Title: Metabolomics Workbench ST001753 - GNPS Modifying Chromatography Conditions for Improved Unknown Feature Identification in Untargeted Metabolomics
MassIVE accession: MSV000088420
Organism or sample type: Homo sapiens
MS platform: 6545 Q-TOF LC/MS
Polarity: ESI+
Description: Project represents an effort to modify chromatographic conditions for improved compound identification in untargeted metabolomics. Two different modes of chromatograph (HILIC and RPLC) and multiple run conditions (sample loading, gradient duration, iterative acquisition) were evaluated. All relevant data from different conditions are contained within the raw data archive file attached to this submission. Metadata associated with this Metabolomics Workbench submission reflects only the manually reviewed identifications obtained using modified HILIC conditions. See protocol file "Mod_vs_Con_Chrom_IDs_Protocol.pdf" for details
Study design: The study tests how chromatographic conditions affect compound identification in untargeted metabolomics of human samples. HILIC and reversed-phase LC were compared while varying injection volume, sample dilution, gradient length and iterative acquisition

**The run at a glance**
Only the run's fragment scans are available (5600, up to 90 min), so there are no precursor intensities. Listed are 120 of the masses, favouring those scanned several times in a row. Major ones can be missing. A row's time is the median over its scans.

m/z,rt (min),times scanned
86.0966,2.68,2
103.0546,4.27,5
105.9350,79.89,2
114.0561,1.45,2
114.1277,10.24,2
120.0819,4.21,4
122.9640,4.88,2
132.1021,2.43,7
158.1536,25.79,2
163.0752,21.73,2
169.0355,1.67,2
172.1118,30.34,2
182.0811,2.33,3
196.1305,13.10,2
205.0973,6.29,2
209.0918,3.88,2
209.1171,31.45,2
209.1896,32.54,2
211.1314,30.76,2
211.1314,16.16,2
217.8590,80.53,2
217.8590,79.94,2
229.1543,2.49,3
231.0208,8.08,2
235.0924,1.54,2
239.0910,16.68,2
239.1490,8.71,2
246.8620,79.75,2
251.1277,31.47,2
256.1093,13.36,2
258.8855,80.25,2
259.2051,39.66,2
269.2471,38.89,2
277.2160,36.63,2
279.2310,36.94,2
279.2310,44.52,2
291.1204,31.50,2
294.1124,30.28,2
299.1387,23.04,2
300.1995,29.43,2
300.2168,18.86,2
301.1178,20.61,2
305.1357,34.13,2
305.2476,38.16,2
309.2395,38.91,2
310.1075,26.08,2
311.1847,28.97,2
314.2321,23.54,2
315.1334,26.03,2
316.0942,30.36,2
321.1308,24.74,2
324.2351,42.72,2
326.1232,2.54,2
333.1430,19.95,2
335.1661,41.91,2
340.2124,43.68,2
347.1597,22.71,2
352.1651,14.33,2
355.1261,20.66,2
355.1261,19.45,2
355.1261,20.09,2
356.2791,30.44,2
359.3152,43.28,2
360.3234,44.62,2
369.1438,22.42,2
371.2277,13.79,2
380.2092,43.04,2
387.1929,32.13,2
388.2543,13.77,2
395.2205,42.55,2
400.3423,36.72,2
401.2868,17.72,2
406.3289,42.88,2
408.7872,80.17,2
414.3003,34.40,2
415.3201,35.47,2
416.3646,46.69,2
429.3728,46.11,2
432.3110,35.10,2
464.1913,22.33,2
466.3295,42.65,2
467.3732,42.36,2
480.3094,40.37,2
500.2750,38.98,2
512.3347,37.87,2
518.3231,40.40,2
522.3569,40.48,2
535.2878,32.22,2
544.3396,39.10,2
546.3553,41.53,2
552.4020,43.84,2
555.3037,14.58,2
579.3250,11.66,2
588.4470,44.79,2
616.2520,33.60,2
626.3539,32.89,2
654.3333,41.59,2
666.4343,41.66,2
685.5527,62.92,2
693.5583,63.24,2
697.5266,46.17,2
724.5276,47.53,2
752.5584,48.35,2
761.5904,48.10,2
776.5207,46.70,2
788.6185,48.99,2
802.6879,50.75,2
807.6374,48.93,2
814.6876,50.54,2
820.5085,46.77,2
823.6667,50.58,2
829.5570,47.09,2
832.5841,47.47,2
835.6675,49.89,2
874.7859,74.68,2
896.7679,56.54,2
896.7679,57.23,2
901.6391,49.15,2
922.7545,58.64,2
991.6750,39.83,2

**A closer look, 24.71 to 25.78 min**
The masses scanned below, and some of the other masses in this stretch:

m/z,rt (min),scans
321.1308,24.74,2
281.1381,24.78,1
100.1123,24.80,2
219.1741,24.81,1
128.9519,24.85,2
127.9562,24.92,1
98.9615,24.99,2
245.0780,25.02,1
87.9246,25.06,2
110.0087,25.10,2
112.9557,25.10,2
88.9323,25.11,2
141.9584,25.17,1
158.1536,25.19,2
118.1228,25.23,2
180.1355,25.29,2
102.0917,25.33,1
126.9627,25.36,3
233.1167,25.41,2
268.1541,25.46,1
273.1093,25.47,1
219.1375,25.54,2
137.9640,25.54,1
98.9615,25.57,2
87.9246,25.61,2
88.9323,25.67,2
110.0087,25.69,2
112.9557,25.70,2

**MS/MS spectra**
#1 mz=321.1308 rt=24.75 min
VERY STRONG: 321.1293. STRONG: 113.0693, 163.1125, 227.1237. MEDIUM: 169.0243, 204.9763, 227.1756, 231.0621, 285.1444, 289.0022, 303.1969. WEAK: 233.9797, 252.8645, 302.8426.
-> Low-mass fragments fit 163.1125 C11H15O+. No formula scored well. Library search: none.

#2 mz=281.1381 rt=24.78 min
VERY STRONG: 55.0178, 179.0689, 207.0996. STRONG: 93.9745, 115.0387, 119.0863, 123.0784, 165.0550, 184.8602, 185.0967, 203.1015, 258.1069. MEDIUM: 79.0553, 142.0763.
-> Precursor loses C6H10O5 to 119.0863. C15H21O5+; most likely C15H20O5 as [M+H]+. No structure assigned. Confidence 0.81.
Chance of each structure for C15H20O5 [M+H]+:
- ethyl 5-(3,4-dimethoxyphenyl)-5-oxopentanoate, CCOC(=O)CCCC(=O)c1ccc(OC)c(OC)c1, p=0.40
- ethyl 5-(3,5-dimethoxyphenyl)-5-oxopentanoate, CCOC(=O)CCCC(=O)c1cc(OC)cc(OC)c1, p=0.05
- not listed, p=0.55

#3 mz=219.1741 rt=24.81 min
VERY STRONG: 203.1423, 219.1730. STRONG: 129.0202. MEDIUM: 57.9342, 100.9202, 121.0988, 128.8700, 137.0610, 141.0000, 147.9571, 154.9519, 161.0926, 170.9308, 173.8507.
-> Tentative composition C15H23O+. Confidence 0.82.

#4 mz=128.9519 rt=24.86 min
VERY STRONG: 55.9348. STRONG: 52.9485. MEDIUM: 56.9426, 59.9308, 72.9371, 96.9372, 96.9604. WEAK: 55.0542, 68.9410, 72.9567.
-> Likely inorganic or metal-containing ion. Confidence 0.80.

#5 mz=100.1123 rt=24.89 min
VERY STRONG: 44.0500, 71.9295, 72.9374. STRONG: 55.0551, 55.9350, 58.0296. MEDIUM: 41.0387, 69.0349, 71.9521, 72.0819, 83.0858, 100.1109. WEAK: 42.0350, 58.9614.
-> Precursor loses C2H4 to 72.0819, C2H7N to 55.0551, C4H8 to 44.0500. C6H14N+; most likely C6H13N as [M+H]+. No structure assigned. Much of the strong signal is not assigned to this ion.

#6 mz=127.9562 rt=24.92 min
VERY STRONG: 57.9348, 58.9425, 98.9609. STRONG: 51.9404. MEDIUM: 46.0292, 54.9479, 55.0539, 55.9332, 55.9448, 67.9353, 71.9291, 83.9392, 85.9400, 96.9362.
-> Likely inorganic or metal-containing ion. Confidence 0.80.

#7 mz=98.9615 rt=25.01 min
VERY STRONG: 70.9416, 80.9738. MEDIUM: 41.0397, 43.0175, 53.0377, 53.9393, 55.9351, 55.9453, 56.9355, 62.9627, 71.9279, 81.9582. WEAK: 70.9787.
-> Likely inorganic or metal-containing ion. Confidence 0.80.

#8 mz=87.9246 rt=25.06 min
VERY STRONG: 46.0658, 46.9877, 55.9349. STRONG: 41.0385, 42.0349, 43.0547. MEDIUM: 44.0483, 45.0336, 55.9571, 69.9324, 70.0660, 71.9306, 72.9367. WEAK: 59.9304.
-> No formula scored well. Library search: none.

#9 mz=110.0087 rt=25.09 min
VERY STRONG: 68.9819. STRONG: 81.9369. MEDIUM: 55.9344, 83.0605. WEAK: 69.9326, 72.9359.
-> Likely inorganic or metal-containing ion. Confidence 0.80.

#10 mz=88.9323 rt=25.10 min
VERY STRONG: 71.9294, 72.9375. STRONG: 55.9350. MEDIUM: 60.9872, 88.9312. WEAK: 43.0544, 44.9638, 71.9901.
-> Likely inorganic or metal-containing ion. Confidence 0.80.

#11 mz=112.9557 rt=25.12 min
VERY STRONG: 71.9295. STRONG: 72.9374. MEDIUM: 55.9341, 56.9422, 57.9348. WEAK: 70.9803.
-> Likely inorganic or metal-containing ion. Confidence 0.80.

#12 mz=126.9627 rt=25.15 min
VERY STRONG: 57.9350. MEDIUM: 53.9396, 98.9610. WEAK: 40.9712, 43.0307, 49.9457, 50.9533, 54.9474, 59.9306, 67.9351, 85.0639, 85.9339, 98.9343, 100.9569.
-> Likely inorganic or metal-containing ion. Confidence 0.80.

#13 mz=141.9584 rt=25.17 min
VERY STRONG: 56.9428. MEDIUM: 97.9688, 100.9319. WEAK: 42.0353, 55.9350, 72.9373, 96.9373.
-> Likely inorganic or metal-containing ion. Confidence 0.80.

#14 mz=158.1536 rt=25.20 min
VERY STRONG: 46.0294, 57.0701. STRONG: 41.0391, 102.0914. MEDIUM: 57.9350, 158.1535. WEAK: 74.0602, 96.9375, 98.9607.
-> C9H20NO+; most likely C9H19NO as [M+H]+. No structure assigned. Confidence 0.99.

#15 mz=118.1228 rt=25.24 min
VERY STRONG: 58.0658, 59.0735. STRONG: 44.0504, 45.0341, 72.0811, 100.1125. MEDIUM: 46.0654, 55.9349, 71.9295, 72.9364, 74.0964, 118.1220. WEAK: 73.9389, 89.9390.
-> Precursor loses H2O to 100.1125, C2H6O to 72.0811. [M+H]+ of C6H15NO, probably N,N-Diethylethanolamine, CCN(CC)CCO. Confidence 0.80.
Chance of each structure for C6H15NO [M+H]+:
- N,N-Diethylethanolamine, CCN(CC)CCO, p=0.80
- not listed, p=0.20

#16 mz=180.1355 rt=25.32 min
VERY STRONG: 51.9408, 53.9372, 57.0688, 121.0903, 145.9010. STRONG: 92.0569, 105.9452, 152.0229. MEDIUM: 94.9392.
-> Tentative composition C9H19NNaO+. This ion alone may not settle the call. Much of the strong signal is not assigned to this ion.

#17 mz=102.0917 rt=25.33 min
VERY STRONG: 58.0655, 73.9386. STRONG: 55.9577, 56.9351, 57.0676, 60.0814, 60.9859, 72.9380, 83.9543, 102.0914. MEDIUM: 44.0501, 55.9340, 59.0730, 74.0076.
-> Precursor loses C2H2O to 60.0814. Ion formula C5H12NO+; adduct and structure open. Much of the strong signal is not assigned to this ion.

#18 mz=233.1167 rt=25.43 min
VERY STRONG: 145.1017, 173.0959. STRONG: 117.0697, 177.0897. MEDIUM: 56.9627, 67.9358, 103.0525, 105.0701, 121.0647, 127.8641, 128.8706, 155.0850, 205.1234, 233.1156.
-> Ion formula C14H17O3+; adduct and structure open. Confidence 1.00.

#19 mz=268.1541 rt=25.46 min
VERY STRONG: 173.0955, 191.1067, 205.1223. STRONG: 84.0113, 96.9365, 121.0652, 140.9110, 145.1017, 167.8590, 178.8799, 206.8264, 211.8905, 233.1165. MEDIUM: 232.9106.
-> Ion formula C14H22NO4+; adduct and structure open. Confidence 0.92.

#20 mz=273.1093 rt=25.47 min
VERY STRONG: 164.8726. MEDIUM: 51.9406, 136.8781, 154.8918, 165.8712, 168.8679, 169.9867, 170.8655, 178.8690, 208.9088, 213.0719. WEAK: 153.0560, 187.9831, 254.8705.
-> Ion formula C14H18NaO4+; adduct and structure open. This ion alone may not settle the call. Much of the strong signal is not assigned to this ion.

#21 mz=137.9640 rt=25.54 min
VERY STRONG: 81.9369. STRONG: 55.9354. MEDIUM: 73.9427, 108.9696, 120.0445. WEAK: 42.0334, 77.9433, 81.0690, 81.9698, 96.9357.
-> Likely inorganic or metal-containing ion. Confidence 0.80.

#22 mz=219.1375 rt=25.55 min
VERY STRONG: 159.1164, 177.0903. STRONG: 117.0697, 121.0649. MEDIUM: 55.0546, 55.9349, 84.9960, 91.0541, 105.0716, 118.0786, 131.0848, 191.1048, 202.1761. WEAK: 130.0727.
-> Ion formula C14H19O2+; adduct and structure open. Confidence 1.00.

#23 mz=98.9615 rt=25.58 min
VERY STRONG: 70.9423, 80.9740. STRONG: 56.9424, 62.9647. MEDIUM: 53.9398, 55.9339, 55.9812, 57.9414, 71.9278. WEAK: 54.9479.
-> Likely inorganic or metal-containing ion. Confidence 0.80.

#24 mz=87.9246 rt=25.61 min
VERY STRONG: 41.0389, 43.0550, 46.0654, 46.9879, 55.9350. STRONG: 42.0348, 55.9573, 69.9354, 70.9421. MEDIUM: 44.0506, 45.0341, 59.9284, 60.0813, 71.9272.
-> No formula scored well. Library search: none.

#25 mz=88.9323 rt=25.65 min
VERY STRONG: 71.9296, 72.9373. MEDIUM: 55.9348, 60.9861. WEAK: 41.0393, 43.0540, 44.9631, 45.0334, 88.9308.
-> Likely inorganic or metal-containing ion. Confidence 0.80.

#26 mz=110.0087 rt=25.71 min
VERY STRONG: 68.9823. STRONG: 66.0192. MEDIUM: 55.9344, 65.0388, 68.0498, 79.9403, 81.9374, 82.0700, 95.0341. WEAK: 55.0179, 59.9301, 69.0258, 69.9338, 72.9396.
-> Likely inorganic or metal-containing ion. Confidence 0.80.

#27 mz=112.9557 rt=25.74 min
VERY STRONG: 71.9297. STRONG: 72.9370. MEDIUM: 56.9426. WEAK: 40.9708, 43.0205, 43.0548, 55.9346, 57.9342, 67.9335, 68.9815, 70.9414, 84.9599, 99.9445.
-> Likely inorganic or metal-containing ion. Confidence 0.80.

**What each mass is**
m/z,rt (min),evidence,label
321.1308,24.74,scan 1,unassigned
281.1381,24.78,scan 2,probably C15H20O5 [M+H]+
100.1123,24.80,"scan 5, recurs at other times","probably C6H13N [M+H]+ (the spectrum may be mixed) (perhaps background, or a peak's tail)"
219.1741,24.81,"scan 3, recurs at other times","tentatively C15H23O+ (perhaps background, or a peak's tail)"
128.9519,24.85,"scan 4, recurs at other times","probably an inorganic or metal-containing ion (perhaps background, or a peak's tail)"
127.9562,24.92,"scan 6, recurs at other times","probably an inorganic or metal-containing ion (perhaps background, or a peak's tail)"
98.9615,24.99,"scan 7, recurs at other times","probably an inorganic or metal-containing ion (perhaps background, or a peak's tail)"
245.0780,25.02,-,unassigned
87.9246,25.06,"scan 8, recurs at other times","unassigned (perhaps background, or a peak's tail)"
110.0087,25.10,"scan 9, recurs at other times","probably an inorganic or metal-containing ion (perhaps background, or a peak's tail)"
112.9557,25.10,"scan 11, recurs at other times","probably an inorganic or metal-containing ion (perhaps background, or a peak's tail)"
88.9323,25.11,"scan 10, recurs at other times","probably an inorganic or metal-containing ion (perhaps background, or a peak's tail)"
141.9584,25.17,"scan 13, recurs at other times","probably an inorganic or metal-containing ion (perhaps background, or a peak's tail)"
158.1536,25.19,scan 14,probably C9H19NO [M+H]+
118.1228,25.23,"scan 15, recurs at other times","likely N,N-Diethylethanolamine, C6H15NO [M+H]+, usually a lab contaminant (perhaps background, or a peak's tail)"
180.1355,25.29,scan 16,tentatively C9H19NNaO+ (the spectrum may be mixed)
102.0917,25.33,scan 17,probably C5H12NO+ (the spectrum may be mixed)
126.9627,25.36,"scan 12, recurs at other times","probably an inorganic or metal-containing ion (perhaps background, or a peak's tail)"
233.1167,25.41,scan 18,C14H17O3+
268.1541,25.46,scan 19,C14H22NO4+
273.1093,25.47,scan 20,probably C14H18NaO4+ (the spectrum may be mixed)
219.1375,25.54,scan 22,C14H19O2+
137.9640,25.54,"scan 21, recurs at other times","probably an inorganic or metal-containing ion (perhaps background, or a peak's tail)"
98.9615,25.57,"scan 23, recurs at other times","probably an inorganic or metal-containing ion (perhaps background, or a peak's tail)"
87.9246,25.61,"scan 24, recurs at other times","unassigned (perhaps background, or a peak's tail)"
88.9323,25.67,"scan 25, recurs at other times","probably an inorganic or metal-containing ion (perhaps background, or a peak's tail)"
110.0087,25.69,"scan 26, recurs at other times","probably an inorganic or metal-containing ion (perhaps background, or a peak's tail)"
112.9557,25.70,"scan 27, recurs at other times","probably an inorganic or metal-containing ion (perhaps background, or a peak's tail)"